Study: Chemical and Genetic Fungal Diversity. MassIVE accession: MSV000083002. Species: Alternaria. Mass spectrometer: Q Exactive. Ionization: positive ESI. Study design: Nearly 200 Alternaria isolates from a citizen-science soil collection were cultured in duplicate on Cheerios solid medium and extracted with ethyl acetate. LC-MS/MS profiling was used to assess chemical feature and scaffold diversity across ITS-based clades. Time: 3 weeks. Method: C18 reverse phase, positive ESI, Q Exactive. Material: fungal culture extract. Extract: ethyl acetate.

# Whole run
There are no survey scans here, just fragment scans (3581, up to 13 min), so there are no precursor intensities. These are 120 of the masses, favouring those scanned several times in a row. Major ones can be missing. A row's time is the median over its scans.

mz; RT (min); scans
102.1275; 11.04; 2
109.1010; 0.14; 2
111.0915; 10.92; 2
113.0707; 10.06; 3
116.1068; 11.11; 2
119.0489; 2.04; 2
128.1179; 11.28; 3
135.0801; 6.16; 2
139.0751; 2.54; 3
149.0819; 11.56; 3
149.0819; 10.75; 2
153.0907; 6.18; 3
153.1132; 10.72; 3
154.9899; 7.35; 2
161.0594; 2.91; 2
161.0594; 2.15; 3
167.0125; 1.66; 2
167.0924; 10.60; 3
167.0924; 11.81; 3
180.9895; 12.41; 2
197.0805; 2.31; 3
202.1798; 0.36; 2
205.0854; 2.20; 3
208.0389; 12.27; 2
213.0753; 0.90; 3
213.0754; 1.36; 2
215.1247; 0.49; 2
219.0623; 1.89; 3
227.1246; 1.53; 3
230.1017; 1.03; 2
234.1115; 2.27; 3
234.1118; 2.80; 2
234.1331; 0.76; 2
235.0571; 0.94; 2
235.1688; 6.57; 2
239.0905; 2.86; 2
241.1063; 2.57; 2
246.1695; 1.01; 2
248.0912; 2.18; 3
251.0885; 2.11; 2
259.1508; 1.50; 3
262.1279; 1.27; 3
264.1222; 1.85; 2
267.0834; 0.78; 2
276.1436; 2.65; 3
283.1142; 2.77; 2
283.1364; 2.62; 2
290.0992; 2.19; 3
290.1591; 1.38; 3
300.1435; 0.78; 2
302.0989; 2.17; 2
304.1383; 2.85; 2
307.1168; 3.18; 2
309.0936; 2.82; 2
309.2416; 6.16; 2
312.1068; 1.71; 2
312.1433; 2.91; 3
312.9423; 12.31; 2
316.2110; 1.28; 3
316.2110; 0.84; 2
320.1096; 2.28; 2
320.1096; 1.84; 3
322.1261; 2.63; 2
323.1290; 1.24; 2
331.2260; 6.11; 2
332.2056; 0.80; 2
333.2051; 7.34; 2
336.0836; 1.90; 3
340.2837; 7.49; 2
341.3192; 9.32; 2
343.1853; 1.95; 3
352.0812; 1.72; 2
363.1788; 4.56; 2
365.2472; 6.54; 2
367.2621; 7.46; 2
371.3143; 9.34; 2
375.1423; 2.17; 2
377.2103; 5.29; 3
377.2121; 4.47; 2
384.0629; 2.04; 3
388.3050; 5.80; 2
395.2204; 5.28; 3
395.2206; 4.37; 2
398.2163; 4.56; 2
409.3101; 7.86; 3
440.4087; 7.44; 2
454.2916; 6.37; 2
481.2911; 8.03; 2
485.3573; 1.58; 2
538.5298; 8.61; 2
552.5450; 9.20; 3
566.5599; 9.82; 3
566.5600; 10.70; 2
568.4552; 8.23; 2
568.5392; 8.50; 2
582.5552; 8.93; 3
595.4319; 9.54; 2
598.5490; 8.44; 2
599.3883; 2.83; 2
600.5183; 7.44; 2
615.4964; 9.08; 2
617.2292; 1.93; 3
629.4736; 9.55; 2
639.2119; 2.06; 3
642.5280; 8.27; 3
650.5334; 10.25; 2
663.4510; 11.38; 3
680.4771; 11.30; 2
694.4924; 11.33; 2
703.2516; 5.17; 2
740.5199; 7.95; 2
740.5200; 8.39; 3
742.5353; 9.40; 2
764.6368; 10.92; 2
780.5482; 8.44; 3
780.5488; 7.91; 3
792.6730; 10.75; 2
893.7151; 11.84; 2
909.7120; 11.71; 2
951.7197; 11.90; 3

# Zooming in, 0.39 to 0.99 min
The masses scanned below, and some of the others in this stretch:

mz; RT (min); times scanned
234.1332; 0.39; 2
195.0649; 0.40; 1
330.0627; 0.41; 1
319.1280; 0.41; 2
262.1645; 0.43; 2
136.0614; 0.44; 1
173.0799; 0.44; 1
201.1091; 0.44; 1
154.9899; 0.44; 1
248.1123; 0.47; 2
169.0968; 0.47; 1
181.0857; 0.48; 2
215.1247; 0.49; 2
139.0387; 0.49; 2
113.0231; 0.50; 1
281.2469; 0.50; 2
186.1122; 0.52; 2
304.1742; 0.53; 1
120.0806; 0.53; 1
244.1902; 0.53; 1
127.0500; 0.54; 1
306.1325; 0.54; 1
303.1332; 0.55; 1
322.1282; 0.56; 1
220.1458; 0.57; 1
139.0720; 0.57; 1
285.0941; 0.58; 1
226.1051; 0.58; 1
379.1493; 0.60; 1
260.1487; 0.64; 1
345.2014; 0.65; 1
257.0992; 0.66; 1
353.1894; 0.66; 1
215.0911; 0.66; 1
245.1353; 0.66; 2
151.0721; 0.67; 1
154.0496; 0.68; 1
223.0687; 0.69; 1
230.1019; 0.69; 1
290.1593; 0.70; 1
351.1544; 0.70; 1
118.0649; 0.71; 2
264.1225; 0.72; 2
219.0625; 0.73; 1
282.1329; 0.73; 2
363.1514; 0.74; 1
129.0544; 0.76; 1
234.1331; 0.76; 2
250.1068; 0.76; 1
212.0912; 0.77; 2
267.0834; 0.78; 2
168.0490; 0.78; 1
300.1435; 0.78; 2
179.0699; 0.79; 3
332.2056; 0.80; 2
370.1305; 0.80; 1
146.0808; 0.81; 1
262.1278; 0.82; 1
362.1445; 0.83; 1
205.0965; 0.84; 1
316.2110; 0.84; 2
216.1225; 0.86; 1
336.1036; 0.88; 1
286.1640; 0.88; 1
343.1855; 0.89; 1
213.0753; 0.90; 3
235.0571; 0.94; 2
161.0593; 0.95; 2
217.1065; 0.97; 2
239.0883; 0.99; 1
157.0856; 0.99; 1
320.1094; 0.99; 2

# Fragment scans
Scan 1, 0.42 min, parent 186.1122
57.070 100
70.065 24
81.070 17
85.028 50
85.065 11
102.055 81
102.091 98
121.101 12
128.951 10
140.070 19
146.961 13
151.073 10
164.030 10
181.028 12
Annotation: Likely formula C9H15NO3 ([M+H]+, ion C9H16NO3+). (p = 0.81).
Possible structures for C9H15NO3 [M+H]+ (probability): 0.07 CC(=O)CC(=O)NC(=O)CC(C)C (in silico) | 0.06 2-methyl-N-(3-oxobutanoyl)butanamide, CCC(C)C(=O)NC(=O)CC(C)=O | 0.04 N-(3-oxobutanoyl)pentanamide, CCCCC(=O)NC(=O)CC(C)=O | 0.83 something else
Peak formulas, by exact mass: m/z 57.070 C4H9+ | m/z 70.065 C4H8N+ | m/z 81.070 C6H9+ | m/z 85.028 C4H5O2+ | m/z 85.065 C5H9O+ | m/z 102.055 C4H8NO2+ loss of C5H8O | m/z 102.091 C5H12NO+ loss of C4H4O2 | m/z 140.070 C7H10NO2+ loss of C2H6O

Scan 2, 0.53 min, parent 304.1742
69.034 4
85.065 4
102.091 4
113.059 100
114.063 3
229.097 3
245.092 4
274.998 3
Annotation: Tentatively C=C(C)C(=O)OCCOCCOCCOC(=O)C(=C)C (C14H22O6, [M+NH4]+). (p = 0.60).
Possible structures for C14H22O6 [M+NH4]+ (probability): 0.60 C=C(C)C(=O)OCCOCCOCCOC(=O)C(=C)C | 0.03 9,10-dihydro-(6R,11R,12R,14R)-colletodiol, CC1CC(O)C(O)CCC(=O)OC(C)CC=CC(=O)O1 | 0.03 8-[2-(2-methylprop-2-enoyloxy)ethoxy]-8-oxooctanoic acid, C=C(C)C(=O)OCCOC(=O)CCCCCCC(=O)O | 0.34 something else
Peak formulas, by exact mass: m/z 113.059 C6H9O2+

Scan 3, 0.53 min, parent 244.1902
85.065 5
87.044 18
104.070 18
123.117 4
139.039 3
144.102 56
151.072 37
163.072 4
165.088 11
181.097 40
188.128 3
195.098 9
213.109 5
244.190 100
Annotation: Likely formula C13H25NO3 ([M+H]+, ion C13H26NO3+).

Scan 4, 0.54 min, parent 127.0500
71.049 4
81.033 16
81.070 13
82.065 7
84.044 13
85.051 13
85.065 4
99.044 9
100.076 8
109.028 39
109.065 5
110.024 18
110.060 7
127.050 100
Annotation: Composition C5H7N2O2+; not identified further. A better scan would help confirm this.

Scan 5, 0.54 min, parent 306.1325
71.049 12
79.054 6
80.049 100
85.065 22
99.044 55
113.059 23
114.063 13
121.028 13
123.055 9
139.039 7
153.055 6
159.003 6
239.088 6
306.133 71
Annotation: Formula candidates: C16H20NO5+ 0.66. Top candidate: [M+H]+ of C16H19NO5. If C16H20NO5+: fragments: 153.055 C8H9O3+, 139.039 C7H7O3+, 121.028 C7H5O2+, 113.059 C6H9O2+, 99.044 C5H7O2+, 85.065 C5H9O+, 80.049 C5H6N+, 79.054 C6H7+, 71.049 C4H7O+.

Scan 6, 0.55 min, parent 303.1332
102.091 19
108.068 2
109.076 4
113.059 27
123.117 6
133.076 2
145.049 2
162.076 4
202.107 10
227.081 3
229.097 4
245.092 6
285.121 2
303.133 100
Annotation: Ion formula probably C16H19N2O4+. (p = 0.80).
Peak formulas, by exact mass: m/z 102.091 C5H12NO+ | m/z 109.076 C6H9N2+ | m/z 113.059 C6H9O2+ | m/z 123.117 C9H15+ | m/z 133.076 C8H9N2+ | m/z 145.049 C6H9O4+ | m/z 162.076 C6H12NO4+ | m/z 227.081 C13H11N2O2+ loss of C3H8O2 | m/z 229.097 C13H13N2O2+ loss of C3H6O2 | m/z 245.092 C13H13N2O3+ loss of C3H6O | m/z 303.133 precursor

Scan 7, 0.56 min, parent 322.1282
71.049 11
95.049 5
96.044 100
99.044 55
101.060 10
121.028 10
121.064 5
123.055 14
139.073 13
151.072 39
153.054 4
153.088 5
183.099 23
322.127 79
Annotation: Small ions: 123.055 C6H7N2O+, 121.064 C8H9O+, 101.060 C5H9O2+, 99.044 C5H7O2+, 96.044 C5H6NO+, 95.049 C6H7O+, 71.049 C4H7O+.

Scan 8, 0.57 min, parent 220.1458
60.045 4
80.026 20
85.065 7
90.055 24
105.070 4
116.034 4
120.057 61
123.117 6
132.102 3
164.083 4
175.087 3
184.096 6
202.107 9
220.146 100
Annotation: Likely formula C11H22ClNO ([M+H]+, ion C11H23ClNO+). (p = 0.76).
Possible structures for C11H22ClNO [M+H]+ (probability): 0.18 CC1(C)CC(O)CC(C)(C)N1CCCl (in silico) | 0.82 something else
Peak formulas, by exact mass: m/z 60.045 C2H6NO+ | m/z 80.026 C2H7ClN+ | m/z 85.065 C5H9O+ | m/z 120.057 C5H11ClN+ | m/z 123.117 C9H15+ | m/z 164.083 C7H15ClNO+ loss of C4H8 | m/z 220.146 precursor

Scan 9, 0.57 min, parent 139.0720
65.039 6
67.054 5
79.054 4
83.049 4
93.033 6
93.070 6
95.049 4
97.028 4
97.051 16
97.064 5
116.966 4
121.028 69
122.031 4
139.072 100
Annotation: Composition C4H7N6+; not identified further. A better scan would help confirm this.

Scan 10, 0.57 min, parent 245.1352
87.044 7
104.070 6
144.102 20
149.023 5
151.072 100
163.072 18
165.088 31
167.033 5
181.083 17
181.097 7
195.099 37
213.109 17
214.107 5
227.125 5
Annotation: Ion formula probably C8H17N6O3+. A better scan would help confirm this. (p = 0.68).
Possible structures for C8H16N6O3 [M+H]+ (probability): 0.25 COCNc1nc(NCO)nc(NCOC)n1 | 0.11 COCN(COC)c1nc(N)nc(NCO)n1 | 0.64 something else
Peak formulas, by exact mass: m/z 87.044 C4H7O2+ | m/z 104.070 C4H10NO2+ | m/z 163.072 C6H7N6+ | m/z 165.088 C6H9N6+ | m/z 181.083 C6H9N6O+ | m/z 195.099 C7H11N6O+ | m/z 213.109 C7H13N6O2+ loss of CH4O | m/z 227.125 C8H15N6O2+ loss of H2O

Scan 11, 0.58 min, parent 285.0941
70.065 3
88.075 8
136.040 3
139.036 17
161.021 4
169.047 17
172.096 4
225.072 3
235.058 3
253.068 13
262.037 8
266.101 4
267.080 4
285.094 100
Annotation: Neutral losses: CH4O to 253.068, C6H10O4 to 139.036. Small ions: 88.075 C4H10NO+, 70.065 C4H8N+. Often a marker: 70.065 (proline immonium); isomers are possible.

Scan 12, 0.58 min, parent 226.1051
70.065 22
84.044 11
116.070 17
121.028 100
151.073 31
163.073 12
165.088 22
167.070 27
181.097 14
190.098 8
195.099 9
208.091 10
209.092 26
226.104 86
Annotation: Neutral losses: C2H5NO2 to 151.073. Small ions: 116.070 C5H10NO2+, 84.044 C4H6NO+, 70.065 C4H8N+. Often a marker: 70.065 (proline immonium); isomers are possible.

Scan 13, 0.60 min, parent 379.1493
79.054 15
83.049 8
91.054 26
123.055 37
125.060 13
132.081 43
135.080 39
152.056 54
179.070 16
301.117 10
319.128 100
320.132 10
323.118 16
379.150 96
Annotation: Neutral losses: C2H4O2 to 319.128. Small ions: 135.080 C9H11O+, 132.081 C9H10N+, 125.060 C7H9O2+, 123.055 C6H7N2O+, 91.054 C7H7+, 83.049 C5H7O+, 79.054 C6H7+. Often a marker: 91.054 (benzyl or tropylium); isomers are possible.

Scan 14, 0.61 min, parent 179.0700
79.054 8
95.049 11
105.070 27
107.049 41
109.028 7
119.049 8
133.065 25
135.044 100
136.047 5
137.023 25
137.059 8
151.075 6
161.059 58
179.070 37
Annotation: Level 3: related to the [M+H-H2O]+ ion of Caffeic acid, O=C(O)C=Cc1ccc(O)c(O)c1, with +CH4 (+16.0313 Da). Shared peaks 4, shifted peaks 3. That gives C10H11O3+. The scaffold is a hypothesis.
Peak formulas, by exact mass: m/z 79.054 C6H7+ | m/z 95.049 C6H7O+ loss of C4H4O2 | m/z 105.070 C8H9+ loss of C2H2O3 | m/z 107.049 C7H7O+ loss of C3H4O2 | m/z 133.065 C9H9O+ loss of CH2O2 | m/z 135.044 C8H7O2+ loss of C2H4O | m/z 151.075 C9H11O2+ loss of CO | m/z 161.059 C10H9O2+ loss of H2O | m/z 179.070 precursor

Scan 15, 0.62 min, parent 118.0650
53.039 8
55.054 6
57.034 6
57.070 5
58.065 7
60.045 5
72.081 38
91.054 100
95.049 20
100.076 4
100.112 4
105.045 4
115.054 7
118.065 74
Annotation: Ion formula probably C8H8N+. A better scan would help confirm this. (p = 0.73).
Peak formulas, by exact mass: m/z 53.039 C4H5+ loss of C4H3N | m/z 91.054 C7H7+ loss of HCN | m/z 118.065 precursor

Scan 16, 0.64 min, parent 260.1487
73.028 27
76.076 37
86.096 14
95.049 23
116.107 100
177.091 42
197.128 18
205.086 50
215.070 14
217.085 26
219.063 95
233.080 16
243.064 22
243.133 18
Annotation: Ion formula probably C12H22NO5+. A better scan would help confirm this.

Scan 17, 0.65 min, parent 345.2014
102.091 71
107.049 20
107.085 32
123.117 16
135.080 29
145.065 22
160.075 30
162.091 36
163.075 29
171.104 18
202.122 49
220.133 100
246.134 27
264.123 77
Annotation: Formula candidates: C16H29N2O6+ 0.69. Top candidate: [M+H]+ of C16H28N2O6. If C16H29N2O6+: assigned product ions: 264.123 C14H18NO4+, 246.134 C11H20NO5+, 220.133 C13H18NO2+, 202.122 C13H16NO+, 163.075 C10H11O2+, 162.091 C10H12NO+, 160.075 C10H10NO+, 145.065 C10H9O+, 135.080 C9H11O+, 123.117 C9H15+, 107.085 C8H11+, 107.049 C7H7O+, 102.091 C5H12NO+.

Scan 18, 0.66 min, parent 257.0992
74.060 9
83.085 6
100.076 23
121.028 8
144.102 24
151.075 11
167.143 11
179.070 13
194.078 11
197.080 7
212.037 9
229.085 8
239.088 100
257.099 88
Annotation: Ion formula probably C10H18NaO6+. Another ion of the same compound would help confirm this. (p = 0.52).
Peak formulas, by exact mass: m/z 83.085 C6H11+ | m/z 121.028 C7H5O2+ | m/z 151.075 C9H11O2+ | m/z 179.070 C10H11O3+ | m/z 197.080 C10H13O4+ | m/z 239.088 C10H16NaO5+ loss of H2O | m/z 257.099 precursor

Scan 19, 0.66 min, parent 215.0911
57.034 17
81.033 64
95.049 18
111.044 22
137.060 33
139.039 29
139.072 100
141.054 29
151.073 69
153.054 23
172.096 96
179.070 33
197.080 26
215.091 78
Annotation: Neutral losses: H2O to 197.080, 2 H2O to 179.070. Small ions: 153.054 C8H9O3+, 141.054 C7H9O3+, 139.039 C7H7O3+, 137.060 C8H9O2+, 111.044 C6H7O2+, 95.049 C6H7O+, 81.033 C5H5O+, 57.034 C3H5O+.

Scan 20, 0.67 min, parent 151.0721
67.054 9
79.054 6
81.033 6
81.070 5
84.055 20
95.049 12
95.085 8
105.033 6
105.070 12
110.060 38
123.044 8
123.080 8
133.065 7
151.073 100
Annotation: Ion formula probably C7H12NaO2+. Another ion of the same compound would help confirm this.

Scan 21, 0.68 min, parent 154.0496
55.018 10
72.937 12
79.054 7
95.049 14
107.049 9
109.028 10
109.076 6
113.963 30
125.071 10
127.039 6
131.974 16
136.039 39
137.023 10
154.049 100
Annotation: Likely formula C7H7NO3 ([M+H]+, ion C7H8NO3+). (p = 0.85).
Peak formulas, by exact mass: m/z 55.018 C3H3O+ loss of C4H5NO2 | m/z 79.054 C6H7+ loss of CHNO3 | m/z 95.049 C6H7O+ loss of CHNO2 | m/z 109.028 C6H5O2+ loss of CH3NO | m/z 127.039 C6H7O3+ loss of HCN | m/z 136.039 C7H6NO2+ loss of H2O | m/z 137.023 C7H5O3+ loss of NH3 | m/z 154.049 precursor

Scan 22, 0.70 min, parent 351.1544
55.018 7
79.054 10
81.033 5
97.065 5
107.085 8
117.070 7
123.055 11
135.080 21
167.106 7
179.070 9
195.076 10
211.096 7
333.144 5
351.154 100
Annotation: Ion formula probably C17H23N2O6+. (p = 0.82).
Peak formulas, by exact mass: m/z 55.018 C3H3O+ | m/z 79.054 C6H7+ | m/z 81.033 C5H5O+ | m/z 97.065 C6H9O+ | m/z 107.085 C8H11+ | m/z 117.070 C9H9+ | m/z 123.055 C6H7N2O+ | m/z 135.080 C9H11O+ | m/z 167.106 C10H15O2+ | m/z 179.070 C10H11O3+ | m/z 195.076 C9H11N2O3+ | m/z 211.096 C11H15O4+ | m/z 333.144 C17H21N2O5+ loss of H2O | m/z 351.154 precursor

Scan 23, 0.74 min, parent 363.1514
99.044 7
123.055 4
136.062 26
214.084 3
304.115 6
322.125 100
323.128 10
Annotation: Ion formula probably C16H24N2NaO6+. Another ion of the same compound would help confirm this. (p = 0.56).
Peak formulas, by exact mass: m/z 99.044 C5H7O2+ | m/z 123.055 C6H7N2O+ | m/z 304.115 C14H19NNaO5+ loss of C2H5NO | m/z 322.125 C14H21NNaO6+ loss of C2H3N

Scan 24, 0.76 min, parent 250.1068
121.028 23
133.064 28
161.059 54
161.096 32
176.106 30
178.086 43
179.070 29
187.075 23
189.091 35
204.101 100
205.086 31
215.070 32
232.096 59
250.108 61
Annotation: Composition C13H16NO4+; not identified further. (p = 0.99).
Peak formulas, by exact mass: m/z 121.028 C7H5O2+ | m/z 133.064 C9H9O+ | m/z 161.059 C10H9O2+ loss of C3H7NO2 | m/z 161.096 C11H13O+ loss of C2H3NO3 | m/z 176.106 C11H14NO+ loss of C2H2O3 | m/z 178.086 C10H12NO2+ loss of C3H4O2 | m/z 179.070 C10H11O3+ loss of C3H5NO | m/z 187.075 C12H11O2+ loss of CH5NO2 | m/z 189.091 C12H13O2+ loss of CH3NO2 | m/z 204.101 C12H14NO2+ loss of CH2O2 | m/z 205.086 C12H13O3+ loss of CH3NO | m/z 215.070 C13H11O3+ loss of H2O + NH3 | m/z 232.096 C13H14NO3+ loss of H2O | m/z 250.108 precursor

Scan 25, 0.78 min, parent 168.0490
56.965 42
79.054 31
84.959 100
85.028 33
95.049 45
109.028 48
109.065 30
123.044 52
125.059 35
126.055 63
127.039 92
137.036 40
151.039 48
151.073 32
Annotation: Small ions: 109.065 C7H9O+, 95.049 C6H7O+, 79.054 C6H7+.

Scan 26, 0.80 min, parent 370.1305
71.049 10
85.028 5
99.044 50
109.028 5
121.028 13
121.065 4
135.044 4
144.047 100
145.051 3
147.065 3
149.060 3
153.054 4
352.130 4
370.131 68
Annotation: Formula candidates: C17H24NO6S+ 0.70. If C17H24NO6S+: assigned ions: 153.054 C8H9O3+, 144.047 C6H10NOS+, 135.044 C8H7O2+, 121.028 C7H5O2+, 109.028 C6H5O2+, 99.044 C5H7O2+, 85.028 C4H5O2+, 71.049 C4H7O+.

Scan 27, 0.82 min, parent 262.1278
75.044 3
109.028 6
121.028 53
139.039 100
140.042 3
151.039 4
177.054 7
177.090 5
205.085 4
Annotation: Ion formula probably C11H20NO6+. (p = 0.83).
Peak formulas, by exact mass: m/z 109.028 C6H5O2+ | m/z 121.028 C7H5O2+ | m/z 139.039 C7H7O3+ | m/z 177.054 C10H9O3+

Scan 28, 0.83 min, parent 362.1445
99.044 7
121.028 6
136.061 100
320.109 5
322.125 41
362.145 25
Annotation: Ion formula probably C16H20N5O5+. (p = 0.51).
Peak formulas, by exact mass: m/z 99.044 C5H7O2+ | m/z 121.028 C7H5O2+ | m/z 136.061 C5H6N5+ | m/z 362.145 precursor

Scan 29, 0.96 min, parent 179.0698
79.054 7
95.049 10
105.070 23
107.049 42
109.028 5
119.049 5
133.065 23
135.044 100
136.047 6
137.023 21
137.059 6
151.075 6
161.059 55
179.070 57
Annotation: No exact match. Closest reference: Caffeic acid, O=C(O)C=Cc1ccc(O)c(O)c1 ([M+H-H2O]+ 163.0390), shifted by +16.0313 (+CH4). (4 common, 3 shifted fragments) That gives C10H11O3+. The link is tentative.
Peak formulas, by exact mass: m/z 79.054 C6H7+ | m/z 95.049 C6H7O+ loss of C4H4O2 | m/z 105.070 C8H9+ loss of C2H2O3 | m/z 107.049 C7H7O+ loss of C3H4O2 | m/z 133.065 C9H9O+ loss of CH2O2 | m/z 135.044 C8H7O2+ loss of C2H4O | m/z 151.075 C9H11O2+ loss of CO | m/z 161.059 C10H9O2+ loss of H2O | m/z 179.070 precursor

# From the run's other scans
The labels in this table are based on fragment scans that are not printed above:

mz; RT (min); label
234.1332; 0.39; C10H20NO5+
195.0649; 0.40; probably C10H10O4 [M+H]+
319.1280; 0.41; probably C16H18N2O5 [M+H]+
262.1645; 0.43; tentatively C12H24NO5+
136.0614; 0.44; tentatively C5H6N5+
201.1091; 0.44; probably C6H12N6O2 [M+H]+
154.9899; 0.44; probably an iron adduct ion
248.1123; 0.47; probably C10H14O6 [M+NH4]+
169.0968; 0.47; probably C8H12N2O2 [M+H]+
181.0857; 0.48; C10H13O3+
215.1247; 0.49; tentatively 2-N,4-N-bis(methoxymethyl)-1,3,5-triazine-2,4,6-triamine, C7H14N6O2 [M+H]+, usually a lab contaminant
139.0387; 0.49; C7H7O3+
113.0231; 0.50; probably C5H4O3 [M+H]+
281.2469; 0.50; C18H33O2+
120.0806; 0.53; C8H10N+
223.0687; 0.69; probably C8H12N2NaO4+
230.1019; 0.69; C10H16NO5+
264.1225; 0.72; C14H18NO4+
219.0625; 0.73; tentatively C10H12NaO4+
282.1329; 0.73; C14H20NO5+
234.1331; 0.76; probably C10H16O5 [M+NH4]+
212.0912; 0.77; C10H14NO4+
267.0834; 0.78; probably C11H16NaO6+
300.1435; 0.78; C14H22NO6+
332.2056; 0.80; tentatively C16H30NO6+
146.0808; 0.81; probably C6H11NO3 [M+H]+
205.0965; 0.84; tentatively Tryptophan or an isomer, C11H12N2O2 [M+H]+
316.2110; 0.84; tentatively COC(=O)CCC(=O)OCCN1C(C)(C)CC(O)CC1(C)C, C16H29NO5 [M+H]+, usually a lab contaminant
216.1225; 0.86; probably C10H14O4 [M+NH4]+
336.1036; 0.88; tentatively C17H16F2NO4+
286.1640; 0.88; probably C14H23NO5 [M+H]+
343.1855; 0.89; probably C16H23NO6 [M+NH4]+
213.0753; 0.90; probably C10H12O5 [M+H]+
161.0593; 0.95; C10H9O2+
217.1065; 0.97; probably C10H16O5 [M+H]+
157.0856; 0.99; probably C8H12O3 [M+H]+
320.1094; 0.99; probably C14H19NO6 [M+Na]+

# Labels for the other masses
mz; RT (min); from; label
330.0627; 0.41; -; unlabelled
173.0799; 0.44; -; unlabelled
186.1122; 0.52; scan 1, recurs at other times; probably C9H15NO3 [M+H]+ (perhaps background, or a peak's tail)
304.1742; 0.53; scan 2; tentatively C=C(C)C(=O)OCCOCCOCCOC(=O)C(=C)C, C14H22O6 [M+NH4]+, usually a lab contaminant
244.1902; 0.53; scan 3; probably C13H25NO3 [M+H]+
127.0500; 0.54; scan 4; probably C5H7N2O2+
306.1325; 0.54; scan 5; unlabelled
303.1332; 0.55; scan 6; tentatively C16H19N2O4+
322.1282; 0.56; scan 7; unlabelled
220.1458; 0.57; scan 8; probably C11H22ClNO [M+H]+
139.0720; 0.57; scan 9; probably C4H7N6+
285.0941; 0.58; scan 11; unlabelled
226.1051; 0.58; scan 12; unlabelled
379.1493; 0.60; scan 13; unlabelled
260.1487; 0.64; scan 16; tentatively C12H22NO5+
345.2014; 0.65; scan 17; unlabelled
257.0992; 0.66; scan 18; tentatively C10H18NaO6+
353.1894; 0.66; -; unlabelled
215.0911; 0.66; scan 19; unlabelled
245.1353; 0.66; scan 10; tentatively C8H17N6O3+
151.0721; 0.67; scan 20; tentatively C7H12NaO2+
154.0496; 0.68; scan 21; probably C7H7NO3 [M+H]+
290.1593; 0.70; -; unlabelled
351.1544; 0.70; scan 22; tentatively C17H23N2O6+
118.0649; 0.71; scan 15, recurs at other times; tentatively C8H8N+ (perhaps background, or a peak's tail)
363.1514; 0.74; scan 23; tentatively C16H24N2NaO6+
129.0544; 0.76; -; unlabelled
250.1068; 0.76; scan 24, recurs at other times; C13H16NO4+ (perhaps background, or a peak's tail)
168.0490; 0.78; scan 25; unlabelled
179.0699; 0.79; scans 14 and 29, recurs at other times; C10H11O3+ (perhaps background, or a peak's tail)
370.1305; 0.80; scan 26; unlabelled
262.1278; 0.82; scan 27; tentatively C11H20NO6+
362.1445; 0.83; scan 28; tentatively C16H20N5O5+
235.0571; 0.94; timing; probably [M+Na]+ of the molecule that gives 213.0753 (C10H12O5)
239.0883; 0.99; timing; probably [M+Na]+ of the molecule that gives 217.1065 (C10H16O5)

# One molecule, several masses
- At 0.90 min, 2 masses probably come from one molecule, C10H12O5: 213.0753 [M+H]+ and 235.0571 [M+Na]+.
- At 0.97 min, 2 masses probably come from one molecule, C10H16O5: 217.1065 [M+H]+ and 239.0883 [M+Na]+.